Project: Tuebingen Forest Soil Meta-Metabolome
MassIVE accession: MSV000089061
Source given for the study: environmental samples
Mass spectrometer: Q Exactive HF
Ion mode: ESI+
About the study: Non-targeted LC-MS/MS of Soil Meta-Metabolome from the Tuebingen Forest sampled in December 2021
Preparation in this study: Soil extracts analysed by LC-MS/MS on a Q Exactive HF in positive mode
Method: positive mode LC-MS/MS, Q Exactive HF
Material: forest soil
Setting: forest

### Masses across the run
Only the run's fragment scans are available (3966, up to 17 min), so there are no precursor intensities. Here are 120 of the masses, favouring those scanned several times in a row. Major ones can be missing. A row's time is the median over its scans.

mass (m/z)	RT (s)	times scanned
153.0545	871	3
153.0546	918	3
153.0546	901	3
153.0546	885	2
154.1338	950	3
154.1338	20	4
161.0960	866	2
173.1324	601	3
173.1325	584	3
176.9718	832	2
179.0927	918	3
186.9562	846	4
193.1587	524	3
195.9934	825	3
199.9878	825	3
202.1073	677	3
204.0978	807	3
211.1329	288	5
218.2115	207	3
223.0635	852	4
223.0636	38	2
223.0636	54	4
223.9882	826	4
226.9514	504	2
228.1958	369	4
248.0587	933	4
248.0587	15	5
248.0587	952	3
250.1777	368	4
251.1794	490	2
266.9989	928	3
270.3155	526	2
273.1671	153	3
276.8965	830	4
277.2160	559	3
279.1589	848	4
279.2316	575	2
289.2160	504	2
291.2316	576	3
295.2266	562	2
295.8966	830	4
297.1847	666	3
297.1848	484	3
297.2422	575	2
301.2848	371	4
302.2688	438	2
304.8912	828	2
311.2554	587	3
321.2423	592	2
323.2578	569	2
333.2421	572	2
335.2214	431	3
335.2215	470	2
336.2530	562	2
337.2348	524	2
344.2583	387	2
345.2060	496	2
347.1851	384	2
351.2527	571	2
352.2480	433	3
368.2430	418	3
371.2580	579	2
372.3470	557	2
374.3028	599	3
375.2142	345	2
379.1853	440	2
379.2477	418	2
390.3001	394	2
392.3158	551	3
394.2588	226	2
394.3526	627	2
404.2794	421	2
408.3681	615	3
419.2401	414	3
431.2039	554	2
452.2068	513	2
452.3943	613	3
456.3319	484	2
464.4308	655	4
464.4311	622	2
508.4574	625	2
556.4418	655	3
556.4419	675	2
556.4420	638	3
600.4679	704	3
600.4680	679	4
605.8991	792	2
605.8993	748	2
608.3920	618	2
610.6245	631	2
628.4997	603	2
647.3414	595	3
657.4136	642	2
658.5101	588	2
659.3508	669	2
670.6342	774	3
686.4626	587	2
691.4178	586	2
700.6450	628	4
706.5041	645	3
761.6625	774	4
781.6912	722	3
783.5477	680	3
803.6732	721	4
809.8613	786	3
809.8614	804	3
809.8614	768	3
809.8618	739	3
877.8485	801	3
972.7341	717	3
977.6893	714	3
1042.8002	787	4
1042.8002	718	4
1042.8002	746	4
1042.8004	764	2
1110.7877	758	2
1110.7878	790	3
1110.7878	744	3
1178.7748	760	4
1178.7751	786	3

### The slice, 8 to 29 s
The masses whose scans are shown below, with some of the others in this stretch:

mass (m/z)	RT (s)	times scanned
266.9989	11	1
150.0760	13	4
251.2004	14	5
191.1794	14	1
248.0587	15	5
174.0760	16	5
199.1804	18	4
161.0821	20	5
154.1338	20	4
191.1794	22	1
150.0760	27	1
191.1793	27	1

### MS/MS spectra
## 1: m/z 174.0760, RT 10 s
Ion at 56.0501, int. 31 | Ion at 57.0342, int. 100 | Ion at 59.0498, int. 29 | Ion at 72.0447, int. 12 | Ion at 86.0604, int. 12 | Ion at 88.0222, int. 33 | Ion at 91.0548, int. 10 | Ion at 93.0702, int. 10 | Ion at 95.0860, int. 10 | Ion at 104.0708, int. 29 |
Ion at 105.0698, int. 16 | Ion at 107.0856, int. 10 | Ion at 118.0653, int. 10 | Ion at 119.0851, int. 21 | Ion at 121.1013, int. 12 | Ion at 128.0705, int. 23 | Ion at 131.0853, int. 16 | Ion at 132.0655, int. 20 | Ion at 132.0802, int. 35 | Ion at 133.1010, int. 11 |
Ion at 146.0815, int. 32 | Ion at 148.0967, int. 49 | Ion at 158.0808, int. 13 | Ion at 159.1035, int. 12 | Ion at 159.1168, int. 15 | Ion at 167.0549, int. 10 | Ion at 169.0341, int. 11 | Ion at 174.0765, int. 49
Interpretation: Ion formula C7H12NO4+; adduct and structure open. Confidence 0.98.
Fragment ions:
- 174.0765: C7H12NO4+ precursor
- 146.0815: C6H12NO3+
- 132.0655: C5H10NO3+
- 128.0705: C6H10NO2+
- 104.0708: C4H10NO2+
- 86.0604: C4H8NO+
- 72.0447: C3H6NO+
- 59.0498: C3H7O+
- 57.0342: C3H5O+
- 56.0501: C3H6N+
Chance of each structure for C7H11NO4 [M+H]+:
- 0.12 2-(2-oxobutanoylamino)propanoic acid, CCC(=O)C(=O)NC(C)C(=O)O
- 0.88 none of these

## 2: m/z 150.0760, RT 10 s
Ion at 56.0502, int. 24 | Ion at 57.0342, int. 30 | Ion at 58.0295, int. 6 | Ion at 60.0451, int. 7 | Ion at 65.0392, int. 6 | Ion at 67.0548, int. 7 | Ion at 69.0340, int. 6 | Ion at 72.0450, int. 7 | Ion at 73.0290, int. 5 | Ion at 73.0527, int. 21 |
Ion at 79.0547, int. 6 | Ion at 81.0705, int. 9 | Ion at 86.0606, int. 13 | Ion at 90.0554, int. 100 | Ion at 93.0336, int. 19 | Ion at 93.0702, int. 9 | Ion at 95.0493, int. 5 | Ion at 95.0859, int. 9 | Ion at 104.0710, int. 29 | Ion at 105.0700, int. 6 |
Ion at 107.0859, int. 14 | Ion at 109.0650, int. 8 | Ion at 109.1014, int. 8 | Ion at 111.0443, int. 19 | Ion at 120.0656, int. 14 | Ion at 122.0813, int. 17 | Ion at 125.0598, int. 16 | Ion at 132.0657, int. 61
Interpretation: Ion formula C5H12NO4+; adduct and structure open. Confidence 0.99.
Fragment ions:
- 132.0657: C5H10NO3+
- 122.0813: C4H12NO3+
- 120.0656: C4H10NO3+
- 104.0710: C4H10NO2+
- 90.0554: C3H8NO2+
- 86.0606: C4H8NO+
- 73.0290: C3H5O2+
- 72.0450: C3H6NO+
- 69.0340: C4H5O+
- 60.0451: C2H6NO+
- 58.0295: C2H4NO+
- 57.0342: C3H5O+
- 56.0502: C3H6N+

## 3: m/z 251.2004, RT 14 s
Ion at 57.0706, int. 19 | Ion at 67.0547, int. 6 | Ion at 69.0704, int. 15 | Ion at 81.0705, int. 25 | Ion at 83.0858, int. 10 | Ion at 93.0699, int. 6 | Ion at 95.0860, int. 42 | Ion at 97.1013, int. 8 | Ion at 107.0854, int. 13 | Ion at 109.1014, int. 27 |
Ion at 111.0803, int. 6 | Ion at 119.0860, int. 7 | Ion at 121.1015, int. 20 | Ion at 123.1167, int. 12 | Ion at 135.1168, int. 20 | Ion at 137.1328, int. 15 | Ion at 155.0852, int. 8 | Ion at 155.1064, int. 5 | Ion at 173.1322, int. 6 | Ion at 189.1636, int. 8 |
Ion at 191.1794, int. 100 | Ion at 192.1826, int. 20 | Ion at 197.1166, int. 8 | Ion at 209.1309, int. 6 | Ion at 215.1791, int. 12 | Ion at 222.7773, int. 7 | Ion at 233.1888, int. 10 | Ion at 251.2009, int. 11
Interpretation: Ion C16H27O2+, likely [M+H]+ of C16H26O2; structure open. Confidence 0.97.
Fragment ions:
- 251.2009: C16H27O2+ precursor
- 215.1791: C16H23+
- 191.1794: C14H23+
- 189.1636: C14H21+
- 173.1322: C13H17+
- 155.1064: C9H15O2+
- 137.1328: C10H17+
- 135.1168: C10H15+
- 123.1167: C9H15+
- 121.1015: C9H13+
- 119.0860: C9H11+
- 111.0803: C7H11O+
- 109.1014: C8H13+
- 107.0854: C8H11+
- 97.1013: C7H13+
- 95.0860: C7H11+
- 93.0699: C7H9+
- 83.0858: C6H11+
- 81.0705: C6H9+
- 69.0704: C5H9+
- 67.0547: C5H7+
- 57.0706: C4H9+
Chance of each structure for C16H26O2 [M+H]+:
- 0.38 Sclareolide, CC1(C)CCCC2(C)C1CCC1(C)OC(=O)CC12
- 0.04 CC1CCC2C(C)(C)CCCC23CC(=O)OC13C
- 0.04 CC1CC2C(C)(C)CCCC2(C)C2CC(=O)OC12
- 0.03 CC1CCCC2(C)C1CCC(C)C21CCC(=O)O1
- 0.51 none of these

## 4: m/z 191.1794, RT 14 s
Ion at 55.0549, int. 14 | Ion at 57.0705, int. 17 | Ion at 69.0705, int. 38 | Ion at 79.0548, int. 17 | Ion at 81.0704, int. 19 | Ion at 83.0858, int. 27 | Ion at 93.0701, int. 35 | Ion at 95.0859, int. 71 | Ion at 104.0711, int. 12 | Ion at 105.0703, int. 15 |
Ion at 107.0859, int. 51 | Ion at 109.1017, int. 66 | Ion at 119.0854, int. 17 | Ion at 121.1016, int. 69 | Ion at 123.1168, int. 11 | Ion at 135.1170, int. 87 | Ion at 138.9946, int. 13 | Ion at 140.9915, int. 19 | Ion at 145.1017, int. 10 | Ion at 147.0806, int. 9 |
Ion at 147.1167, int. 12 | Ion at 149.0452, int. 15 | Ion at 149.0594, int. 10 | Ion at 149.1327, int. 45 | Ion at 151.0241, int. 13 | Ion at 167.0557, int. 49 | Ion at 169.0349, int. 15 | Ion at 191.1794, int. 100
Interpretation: Ion formula C14H23+; adduct and structure open. Confidence 1.00.
Fragment ions:
- 191.1794: C14H23+ precursor
- 149.1327: C11H17+
- 147.1167: C11H15+
- 135.1170: C10H15+
- 123.1168: C9H15+
- 121.1016: C9H13+
- 119.0854: C9H11+
- 109.1017: C8H13+
- 107.0859: C8H11+
- 105.0703: C8H9+
- 95.0859: C7H11+
- 93.0701: C7H9+
- 83.0858: C6H11+
- 81.0704: C6H9+
- 79.0548: C6H7+
- 69.0705: C5H9+
- 57.0705: C4H9+
- 55.0549: C4H7+

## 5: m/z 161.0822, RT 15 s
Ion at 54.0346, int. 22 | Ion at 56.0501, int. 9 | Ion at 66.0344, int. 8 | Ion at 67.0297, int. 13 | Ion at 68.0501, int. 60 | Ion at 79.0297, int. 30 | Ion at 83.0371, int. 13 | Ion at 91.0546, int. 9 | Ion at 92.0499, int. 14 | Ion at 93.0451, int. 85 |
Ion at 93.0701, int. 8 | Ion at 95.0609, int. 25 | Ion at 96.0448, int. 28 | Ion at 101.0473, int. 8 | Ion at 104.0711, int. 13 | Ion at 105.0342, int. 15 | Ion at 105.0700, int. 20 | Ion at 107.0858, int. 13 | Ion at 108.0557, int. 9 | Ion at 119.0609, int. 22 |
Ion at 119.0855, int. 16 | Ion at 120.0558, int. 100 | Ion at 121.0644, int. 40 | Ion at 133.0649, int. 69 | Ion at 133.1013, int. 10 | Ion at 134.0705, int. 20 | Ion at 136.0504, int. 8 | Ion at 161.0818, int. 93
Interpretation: Ion formula C8H9N4+; adduct and structure open. Confidence 0.96.
Fragment ions:
- 161.0818: C8H9N4+ precursor
- 121.0644: C6H7N3+•
- 120.0558: C6H6N3+
- 119.0609: C7H7N2+
- 108.0557: C5H6N3+
- 95.0609: C5H7N2+
- 93.0451: C5H5N2+
- 92.0499: C6H6N+
- 79.0297: C4H3N2+
- 68.0501: C4H6N+
- 67.0297: C3H3N2+
- 66.0344: C4H4N+
- 56.0501: C3H6N+
- 54.0346: C3H4N+

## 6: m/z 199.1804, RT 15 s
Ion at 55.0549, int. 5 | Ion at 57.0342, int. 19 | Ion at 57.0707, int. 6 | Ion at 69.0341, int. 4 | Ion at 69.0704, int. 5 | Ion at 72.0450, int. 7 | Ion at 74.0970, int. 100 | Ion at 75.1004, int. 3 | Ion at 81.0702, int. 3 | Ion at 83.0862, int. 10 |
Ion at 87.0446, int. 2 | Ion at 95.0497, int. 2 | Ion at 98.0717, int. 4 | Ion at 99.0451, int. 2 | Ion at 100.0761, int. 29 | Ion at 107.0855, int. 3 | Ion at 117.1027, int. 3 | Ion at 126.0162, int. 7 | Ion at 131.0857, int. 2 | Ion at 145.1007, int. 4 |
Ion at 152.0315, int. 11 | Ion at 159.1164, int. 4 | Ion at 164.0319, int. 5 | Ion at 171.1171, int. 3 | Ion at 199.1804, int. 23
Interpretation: Ion C11H23N2O+, likely [M+H]+ of C11H22N2O; structure open. Confidence 0.97.
Fragment ions:
- 199.1804: C11H23N2O+ precursor
- 100.0761: C5H10NO+
- 83.0862: C6H11+
- 74.0970: C4H12N+
- 72.0450: C3H6NO+
- 69.0704: C5H9+
- 57.0707: C4H9+
- 57.0342: C3H5O+
- 55.0549: C4H7+
Chance of each structure for C11H22N2O [M+H]+:
- 0.20 3-cyclohexyl-1,1-diethylurea, CCN(CC)C(=O)NC1CCCCC1
- 0.80 none of these

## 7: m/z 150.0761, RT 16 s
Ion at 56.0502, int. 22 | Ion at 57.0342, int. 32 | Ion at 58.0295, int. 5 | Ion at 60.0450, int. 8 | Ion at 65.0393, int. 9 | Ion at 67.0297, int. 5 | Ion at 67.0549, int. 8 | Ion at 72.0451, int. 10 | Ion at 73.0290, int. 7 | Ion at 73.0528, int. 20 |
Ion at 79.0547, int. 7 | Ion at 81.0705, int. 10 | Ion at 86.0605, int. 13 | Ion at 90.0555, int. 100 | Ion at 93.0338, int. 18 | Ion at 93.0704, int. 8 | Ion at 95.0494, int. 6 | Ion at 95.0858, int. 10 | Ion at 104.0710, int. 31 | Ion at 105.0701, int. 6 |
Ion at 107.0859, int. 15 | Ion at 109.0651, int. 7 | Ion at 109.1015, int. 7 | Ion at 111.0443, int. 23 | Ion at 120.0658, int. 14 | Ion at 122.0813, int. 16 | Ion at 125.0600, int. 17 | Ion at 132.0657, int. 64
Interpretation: Ion formula C5H12NO4+; adduct and structure open. Confidence 0.99.
Fragment ions:
- 132.0657: C5H10NO3+
- 122.0813: C4H12NO3+
- 120.0658: C4H10NO3+
- 104.0710: C4H10NO2+
- 90.0555: C3H8NO2+
- 86.0605: C4H8NO+
- 73.0290: C3H5O2+
- 72.0451: C3H6NO+
- 60.0450: C2H6NO+
- 58.0295: C2H4NO+
- 57.0342: C3H5O+
- 56.0502: C3H6N+

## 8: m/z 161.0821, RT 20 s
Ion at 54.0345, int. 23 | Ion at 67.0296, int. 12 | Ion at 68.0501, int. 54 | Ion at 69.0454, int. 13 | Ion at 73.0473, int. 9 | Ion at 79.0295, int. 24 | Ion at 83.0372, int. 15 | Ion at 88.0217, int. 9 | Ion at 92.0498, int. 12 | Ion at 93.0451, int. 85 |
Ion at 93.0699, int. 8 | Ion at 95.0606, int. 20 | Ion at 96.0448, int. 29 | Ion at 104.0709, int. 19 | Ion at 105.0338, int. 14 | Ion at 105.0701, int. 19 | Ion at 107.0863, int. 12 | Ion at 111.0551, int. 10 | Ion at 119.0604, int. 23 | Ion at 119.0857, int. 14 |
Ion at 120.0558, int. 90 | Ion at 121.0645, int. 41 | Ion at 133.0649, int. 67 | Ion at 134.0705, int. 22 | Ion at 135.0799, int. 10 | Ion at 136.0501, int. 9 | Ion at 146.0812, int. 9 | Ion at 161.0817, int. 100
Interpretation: Ion formula C8H9N4+; adduct and structure open. Confidence 0.96.
Fragment ions:
- 161.0817: C8H9N4+ precursor
- 135.0799: C7H9N3+•
- 121.0645: C6H7N3+•
- 120.0558: C6H6N3+
- 119.0604: C7H7N2+
- 95.0606: C5H7N2+
- 93.0451: C5H5N2+
- 92.0498: C6H6N+
- 79.0295: C4H3N2+
- 69.0454: C3H5N2+
- 68.0501: C4H6N+
- 67.0296: C3H3N2+
- 54.0345: C3H4N+

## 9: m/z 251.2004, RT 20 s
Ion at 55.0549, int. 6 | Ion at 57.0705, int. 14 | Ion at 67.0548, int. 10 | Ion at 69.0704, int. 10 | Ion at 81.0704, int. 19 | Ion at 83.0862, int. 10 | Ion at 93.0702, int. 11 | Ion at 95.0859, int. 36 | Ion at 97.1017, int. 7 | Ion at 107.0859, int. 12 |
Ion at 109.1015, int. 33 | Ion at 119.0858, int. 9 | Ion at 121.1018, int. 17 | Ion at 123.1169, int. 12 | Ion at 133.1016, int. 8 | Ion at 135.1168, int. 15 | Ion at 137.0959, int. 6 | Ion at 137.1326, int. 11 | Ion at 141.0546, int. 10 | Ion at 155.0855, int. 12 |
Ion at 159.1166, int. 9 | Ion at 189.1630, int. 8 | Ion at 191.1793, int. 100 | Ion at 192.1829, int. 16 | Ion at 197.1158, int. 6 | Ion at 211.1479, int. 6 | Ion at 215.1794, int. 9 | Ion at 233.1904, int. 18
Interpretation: Ion C16H27O2+, likely [M+H]+ of C16H26O2; structure open. Confidence 0.96.
Fragment ions:
- 233.1904: C16H25O+
- 215.1794: C16H23+
- 191.1793: C14H23+
- 137.1326: C10H17+
- 137.0959: C9H13O+
- 135.1168: C10H15+
- 133.1016: C10H13+
- 123.1169: C9H15+
- 121.1018: C9H13+
- 119.0858: C9H11+
- 109.1015: C8H13+
- 107.0859: C8H11+
- 97.1017: C7H13+
- 95.0859: C7H11+
- 93.0702: C7H9+
- 83.0862: C6H11+
- 81.0704: C6H9+
- 69.0704: C5H9+
- 67.0548: C5H7+
- 57.0705: C4H9+
- 55.0549: C4H7+
Chance of each structure for C16H26O2 [M+H]+:
- 0.37 Sclareolide, CC1(C)CCCC2(C)C1CCC1(C)OC(=O)CC12
- 0.04 CC1CCC2C(C)(C)CCCC23CC(=O)OC13C
- 0.04 CC1CC2C(C)(C)CCCC2(C)C2CC(=O)OC12
- 0.03 CC1CCCC2(C)C1CCC(C)C21CCC(=O)O1
- 0.52 none of these

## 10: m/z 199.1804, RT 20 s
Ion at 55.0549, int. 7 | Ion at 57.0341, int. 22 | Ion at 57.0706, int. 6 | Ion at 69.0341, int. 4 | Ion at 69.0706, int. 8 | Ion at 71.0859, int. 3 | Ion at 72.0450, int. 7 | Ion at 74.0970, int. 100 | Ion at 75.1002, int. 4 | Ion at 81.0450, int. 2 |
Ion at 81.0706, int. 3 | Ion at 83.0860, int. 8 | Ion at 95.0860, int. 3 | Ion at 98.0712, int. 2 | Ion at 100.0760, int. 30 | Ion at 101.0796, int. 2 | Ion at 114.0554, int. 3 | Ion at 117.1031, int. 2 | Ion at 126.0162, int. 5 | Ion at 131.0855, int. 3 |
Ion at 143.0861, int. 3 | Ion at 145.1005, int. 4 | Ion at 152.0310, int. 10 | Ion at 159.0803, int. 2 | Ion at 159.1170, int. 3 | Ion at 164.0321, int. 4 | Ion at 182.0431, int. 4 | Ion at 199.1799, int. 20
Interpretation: Ion C11H23N2O+, likely [M+H]+ of C11H22N2O; structure open. Confidence 0.98.
Fragment ions:
- 199.1799: C11H23N2O+ precursor
- 100.0760: C5H10NO+
- 83.0860: C6H11+
- 74.0970: C4H12N+
- 72.0450: C3H6NO+
- 69.0706: C5H9+
- 69.0341: C4H5O+
- 57.0706: C4H9+
- 57.0341: C3H5O+
- 55.0549: C4H7+
Chance of each structure for C11H22N2O [M+H]+:
- 0.20 3-cyclohexyl-1,1-diethylurea, CCN(CC)C(=O)NC1CCCCC1
- 0.80 none of these

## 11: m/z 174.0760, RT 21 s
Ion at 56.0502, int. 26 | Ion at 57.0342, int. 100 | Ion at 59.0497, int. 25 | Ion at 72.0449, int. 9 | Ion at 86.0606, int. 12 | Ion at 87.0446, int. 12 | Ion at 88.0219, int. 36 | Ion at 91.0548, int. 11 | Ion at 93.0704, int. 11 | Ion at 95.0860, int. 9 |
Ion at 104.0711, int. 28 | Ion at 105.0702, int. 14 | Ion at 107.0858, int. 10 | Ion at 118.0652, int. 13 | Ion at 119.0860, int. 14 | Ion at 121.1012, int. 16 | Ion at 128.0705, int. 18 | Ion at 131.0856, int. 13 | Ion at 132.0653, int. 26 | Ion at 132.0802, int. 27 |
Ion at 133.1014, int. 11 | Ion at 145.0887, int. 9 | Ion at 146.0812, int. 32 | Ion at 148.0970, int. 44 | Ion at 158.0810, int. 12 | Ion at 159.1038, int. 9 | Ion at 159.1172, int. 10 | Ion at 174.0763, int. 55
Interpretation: Ion formula C7H12NO4+; adduct and structure open. Confidence 0.98.
Fragment ions:
- 174.0763: C7H12NO4+ precursor
- 146.0812: C6H12NO3+
- 132.0653: C5H10NO3+
- 128.0705: C6H10NO2+
- 104.0711: C4H10NO2+
- 87.0446: C4H7O2+
- 86.0606: C4H8NO+
- 72.0449: C3H6NO+
- 59.0497: C3H7O+
- 57.0342: C3H5O+
- 56.0502: C3H6N+
Chance of each structure for C7H11NO4 [M+H]+:
- 0.12 2-(2-oxobutanoylamino)propanoic acid, CCC(=O)C(=O)NC(C)C(=O)O
- 0.88 none of these

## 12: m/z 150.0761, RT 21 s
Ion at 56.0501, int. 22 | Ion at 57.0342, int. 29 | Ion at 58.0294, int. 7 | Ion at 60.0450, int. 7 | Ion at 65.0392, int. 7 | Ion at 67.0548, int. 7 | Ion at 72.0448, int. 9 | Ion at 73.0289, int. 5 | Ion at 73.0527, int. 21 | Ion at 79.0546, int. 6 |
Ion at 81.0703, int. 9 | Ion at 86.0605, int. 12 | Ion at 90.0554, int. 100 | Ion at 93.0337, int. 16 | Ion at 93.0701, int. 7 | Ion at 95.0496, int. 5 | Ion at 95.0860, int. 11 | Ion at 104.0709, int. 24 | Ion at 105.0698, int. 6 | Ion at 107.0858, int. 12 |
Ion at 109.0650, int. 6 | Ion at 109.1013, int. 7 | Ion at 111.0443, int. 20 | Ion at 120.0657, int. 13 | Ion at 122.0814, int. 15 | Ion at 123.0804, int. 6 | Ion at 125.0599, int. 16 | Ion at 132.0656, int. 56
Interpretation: Ion formula C5H12NO4+; adduct and structure open. Confidence 0.99.
Fragment ions:
- 132.0656: C5H10NO3+
- 122.0814: C4H12NO3+
- 120.0657: C4H10NO3+
- 104.0709: C4H10NO2+
- 90.0554: C3H8NO2+
- 86.0605: C4H8NO+
- 73.0289: C3H5O2+
- 72.0448: C3H6NO+
- 60.0450: C2H6NO+
- 58.0294: C2H4NO+
- 57.0342: C3H5O+
- 56.0501: C3H6N+

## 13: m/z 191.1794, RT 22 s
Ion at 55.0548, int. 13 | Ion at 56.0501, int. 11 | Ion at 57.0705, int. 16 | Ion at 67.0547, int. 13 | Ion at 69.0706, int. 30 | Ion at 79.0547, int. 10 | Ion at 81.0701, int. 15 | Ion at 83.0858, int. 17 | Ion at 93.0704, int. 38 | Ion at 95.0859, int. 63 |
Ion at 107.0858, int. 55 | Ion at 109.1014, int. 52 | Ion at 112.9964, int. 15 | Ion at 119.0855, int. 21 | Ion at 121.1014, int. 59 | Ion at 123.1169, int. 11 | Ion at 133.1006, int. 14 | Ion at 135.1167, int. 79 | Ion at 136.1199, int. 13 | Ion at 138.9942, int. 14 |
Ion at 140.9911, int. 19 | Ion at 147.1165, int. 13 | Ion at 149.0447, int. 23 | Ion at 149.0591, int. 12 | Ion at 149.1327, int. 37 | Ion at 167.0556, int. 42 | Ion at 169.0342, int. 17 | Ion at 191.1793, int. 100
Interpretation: Ion formula C14H23+; adduct and structure open. Confidence 1.00.
Fragment ions:
- 191.1793: C14H23+ precursor
- 149.1327: C11H17+
- 147.1165: C11H15+
- 135.1167: C10H15+
- 133.1006: C10H13+
- 123.1169: C9H15+
- 121.1014: C9H13+
- 119.0855: C9H11+
- 109.1014: C8H13+
- 107.0858: C8H11+
- 95.0859: C7H11+
- 93.0704: C7H9+
- 83.0858: C6H11+
- 81.0701: C6H9+
- 79.0547: C6H7+
- 69.0706: C5H9+
- 67.0547: C5H7+
- 57.0705: C4H9+
- 55.0548: C4H7+

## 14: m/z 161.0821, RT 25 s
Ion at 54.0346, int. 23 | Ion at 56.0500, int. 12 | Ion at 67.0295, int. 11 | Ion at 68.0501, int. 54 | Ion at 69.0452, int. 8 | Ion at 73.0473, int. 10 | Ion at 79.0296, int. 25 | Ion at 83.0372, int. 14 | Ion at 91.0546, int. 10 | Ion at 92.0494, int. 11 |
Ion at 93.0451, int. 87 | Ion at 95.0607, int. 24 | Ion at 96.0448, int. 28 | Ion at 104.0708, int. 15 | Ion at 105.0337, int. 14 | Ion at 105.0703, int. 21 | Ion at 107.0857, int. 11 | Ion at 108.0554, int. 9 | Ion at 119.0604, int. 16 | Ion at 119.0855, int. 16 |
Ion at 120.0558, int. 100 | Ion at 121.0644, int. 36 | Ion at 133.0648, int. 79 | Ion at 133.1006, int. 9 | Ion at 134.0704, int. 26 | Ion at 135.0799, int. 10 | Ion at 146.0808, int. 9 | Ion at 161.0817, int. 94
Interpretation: Ion formula C8H9N4+; adduct and structure open. Confidence 0.96.
Fragment ions:
- 161.0817: C8H9N4+ precursor
- 135.0799: C7H9N3+•
- 121.0644: C6H7N3+•
- 120.0558: C6H6N3+
- 119.0604: C7H7N2+
- 108.0554: C5H6N3+
- 95.0607: C5H7N2+
- 93.0451: C5H5N2+
- 92.0494: C6H6N+
- 79.0296: C4H3N2+
- 69.0452: C3H5N2+
- 68.0501: C4H6N+
- 67.0295: C3H3N2+
- 56.0500: C3H6N+
- 54.0346: C3H4N+

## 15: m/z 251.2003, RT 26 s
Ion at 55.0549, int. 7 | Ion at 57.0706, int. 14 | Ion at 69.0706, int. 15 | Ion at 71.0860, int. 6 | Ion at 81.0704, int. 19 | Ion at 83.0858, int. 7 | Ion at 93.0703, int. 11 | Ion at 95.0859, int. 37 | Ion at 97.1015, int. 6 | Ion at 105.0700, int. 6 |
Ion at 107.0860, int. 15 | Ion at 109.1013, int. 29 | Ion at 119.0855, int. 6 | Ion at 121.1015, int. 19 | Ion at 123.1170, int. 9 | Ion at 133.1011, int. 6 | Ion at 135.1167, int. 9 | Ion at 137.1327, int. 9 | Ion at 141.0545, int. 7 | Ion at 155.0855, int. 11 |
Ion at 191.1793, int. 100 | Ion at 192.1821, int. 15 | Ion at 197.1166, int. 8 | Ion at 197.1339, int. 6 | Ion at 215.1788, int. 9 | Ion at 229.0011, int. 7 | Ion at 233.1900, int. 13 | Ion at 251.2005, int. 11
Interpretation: Ion C16H27O2+, likely [M+H]+ of C16H26O2; structure open. Confidence 0.96.
Fragment ions:
- 251.2005: C16H27O2+ precursor
- 233.1900: C16H25O+
- 215.1788: C16H23+
- 191.1793: C14H23+
- 137.1327: C10H17+
- 135.1167: C10H15+
- 133.1011: C10H13+
- 123.1170: C9H15+
- 121.1015: C9H13+
- 119.0855: C9H11+
- 109.1013: C8H13+
- 107.0860: C8H11+
- 105.0700: C8H9+
- 97.1015: C7H13+
- 95.0859: C7H11+
- 93.0703: C7H9+
- 83.0858: C6H11+
- 81.0704: C6H9+
- 71.0860: C5H11+
- 69.0706: C5H9+
- 57.0706: C4H9+
- 55.0549: C4H7+
Chance of each structure for C16H26O2 [M+H]+:
- 0.38 Sclareolide, CC1(C)CCCC2(C)C1CCC1(C)OC(=O)CC12
- 0.04 CC1CCC2C(C)(C)CCCC23CC(=O)OC13C
- 0.04 CC1CC2C(C)(C)CCCC2(C)C2CC(=O)OC12
- 0.03 CC1CCCC2(C)C1CCC(C)C21CCC(=O)O1
- 0.51 none of these

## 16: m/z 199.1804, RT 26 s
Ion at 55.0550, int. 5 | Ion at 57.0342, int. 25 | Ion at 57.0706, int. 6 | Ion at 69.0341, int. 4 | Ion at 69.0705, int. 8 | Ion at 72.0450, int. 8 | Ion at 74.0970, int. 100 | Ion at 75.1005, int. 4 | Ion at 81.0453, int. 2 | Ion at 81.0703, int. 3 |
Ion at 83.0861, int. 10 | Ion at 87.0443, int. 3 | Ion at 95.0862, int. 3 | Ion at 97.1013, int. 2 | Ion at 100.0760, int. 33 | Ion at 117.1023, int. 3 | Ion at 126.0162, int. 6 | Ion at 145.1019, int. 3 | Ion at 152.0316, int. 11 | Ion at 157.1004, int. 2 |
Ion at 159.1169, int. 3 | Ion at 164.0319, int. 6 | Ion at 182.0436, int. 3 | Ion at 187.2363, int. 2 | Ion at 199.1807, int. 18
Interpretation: Ion C11H23N2O+, likely [M+H]+ of C11H22N2O; structure open. Confidence 0.98. Likely class: Organic carbonic acids and derivatives.
Fragment ions:
- 199.1807: C11H23N2O+ precursor
- 100.0760: C5H10NO+
- 83.0861: C6H11+
- 74.0970: C4H12N+
- 72.0450: C3H6NO+
- 69.0705: C5H9+
- 69.0341: C4H5O+
- 57.0706: C4H9+
- 57.0342: C3H5O+
- 55.0550: C4H7+
Chance of each structure for C11H22N2O [M+H]+:
- 0.20 3-cyclohexyl-1,1-diethylurea, CCN(CC)C(=O)NC1CCCCC1
- 0.80 none of these

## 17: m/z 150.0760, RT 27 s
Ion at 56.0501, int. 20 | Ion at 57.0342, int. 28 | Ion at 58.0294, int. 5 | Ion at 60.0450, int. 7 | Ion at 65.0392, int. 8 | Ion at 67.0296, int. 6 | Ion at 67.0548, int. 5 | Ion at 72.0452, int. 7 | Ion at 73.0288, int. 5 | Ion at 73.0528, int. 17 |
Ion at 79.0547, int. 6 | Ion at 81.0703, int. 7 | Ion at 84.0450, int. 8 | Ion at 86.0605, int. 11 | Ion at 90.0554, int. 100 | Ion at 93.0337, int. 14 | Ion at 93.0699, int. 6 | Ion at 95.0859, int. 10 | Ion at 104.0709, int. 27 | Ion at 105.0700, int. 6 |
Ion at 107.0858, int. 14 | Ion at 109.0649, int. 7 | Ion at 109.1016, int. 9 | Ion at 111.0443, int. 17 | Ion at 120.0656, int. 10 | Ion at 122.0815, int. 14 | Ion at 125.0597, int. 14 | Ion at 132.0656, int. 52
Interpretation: Ion formula C5H12NO4+; adduct and structure open. Confidence 0.99.
Fragment ions:
- 132.0656: C5H10NO3+
- 122.0815: C4H12NO3+
- 120.0656: C4H10NO3+
- 104.0709: C4H10NO2+
- 90.0554: C3H8NO2+
- 86.0605: C4H8NO+
- 84.0450: C4H6NO+
- 73.0288: C3H5O2+
- 72.0452: C3H6NO+
- 60.0450: C2H6NO+
- 58.0294: C2H4NO+
- 57.0342: C3H5O+
- 56.0501: C3H6N+

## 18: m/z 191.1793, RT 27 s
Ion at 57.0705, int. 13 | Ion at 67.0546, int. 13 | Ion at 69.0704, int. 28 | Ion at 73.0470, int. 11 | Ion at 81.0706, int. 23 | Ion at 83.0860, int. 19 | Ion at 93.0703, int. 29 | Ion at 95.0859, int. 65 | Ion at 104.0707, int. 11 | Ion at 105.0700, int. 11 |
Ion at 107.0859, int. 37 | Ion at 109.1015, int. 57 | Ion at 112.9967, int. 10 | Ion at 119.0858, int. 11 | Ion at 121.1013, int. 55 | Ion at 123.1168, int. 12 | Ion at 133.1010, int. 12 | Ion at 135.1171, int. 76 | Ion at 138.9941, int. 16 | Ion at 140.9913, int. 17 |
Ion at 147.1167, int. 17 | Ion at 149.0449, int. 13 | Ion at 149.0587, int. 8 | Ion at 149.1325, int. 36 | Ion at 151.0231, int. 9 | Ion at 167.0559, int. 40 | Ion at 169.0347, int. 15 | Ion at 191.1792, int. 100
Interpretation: Ion formula C14H23+; adduct and structure open. Confidence 1.00.
Fragment ions:
- 191.1792: C14H23+ precursor
- 149.1325: C11H17+
- 147.1167: C11H15+
- 135.1171: C10H15+
- 133.1010: C10H13+
- 123.1168: C9H15+
- 121.1013: C9H13+
- 119.0858: C9H11+
- 109.1015: C8H13+
- 107.0859: C8H11+
- 105.0700: C8H9+
- 95.0859: C7H11+
- 93.0703: C7H9+
- 83.0860: C6H11+
- 81.0706: C6H9+
- 69.0704: C5H9+
- 67.0546: C5H7+
- 57.0705: C4H9+

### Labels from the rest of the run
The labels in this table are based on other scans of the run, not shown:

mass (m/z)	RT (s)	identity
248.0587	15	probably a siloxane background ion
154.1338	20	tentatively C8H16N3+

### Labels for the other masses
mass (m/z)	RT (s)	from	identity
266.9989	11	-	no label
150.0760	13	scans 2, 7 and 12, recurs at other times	C5H12NO4+ (perhaps background, or a peak's tail)
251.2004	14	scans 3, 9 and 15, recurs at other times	probably C16H26O2 [M+H]+ (perhaps background, or a peak's tail)
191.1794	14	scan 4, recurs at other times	C14H23+ (perhaps background, or a peak's tail)
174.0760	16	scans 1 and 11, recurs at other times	C7H12NO4+ (perhaps background, or a peak's tail)
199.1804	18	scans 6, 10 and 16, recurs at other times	probably C11H22N2O [M+H]+ (perhaps background, or a peak's tail)
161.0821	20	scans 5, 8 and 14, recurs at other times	C8H9N4+ (perhaps background, or a peak's tail)
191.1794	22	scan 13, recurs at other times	C14H23+ (perhaps background, or a peak's tail)
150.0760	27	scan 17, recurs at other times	C5H12NO4+ (perhaps background, or a peak's tail)
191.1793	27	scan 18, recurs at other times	C14H23+ (perhaps background, or a peak's tail)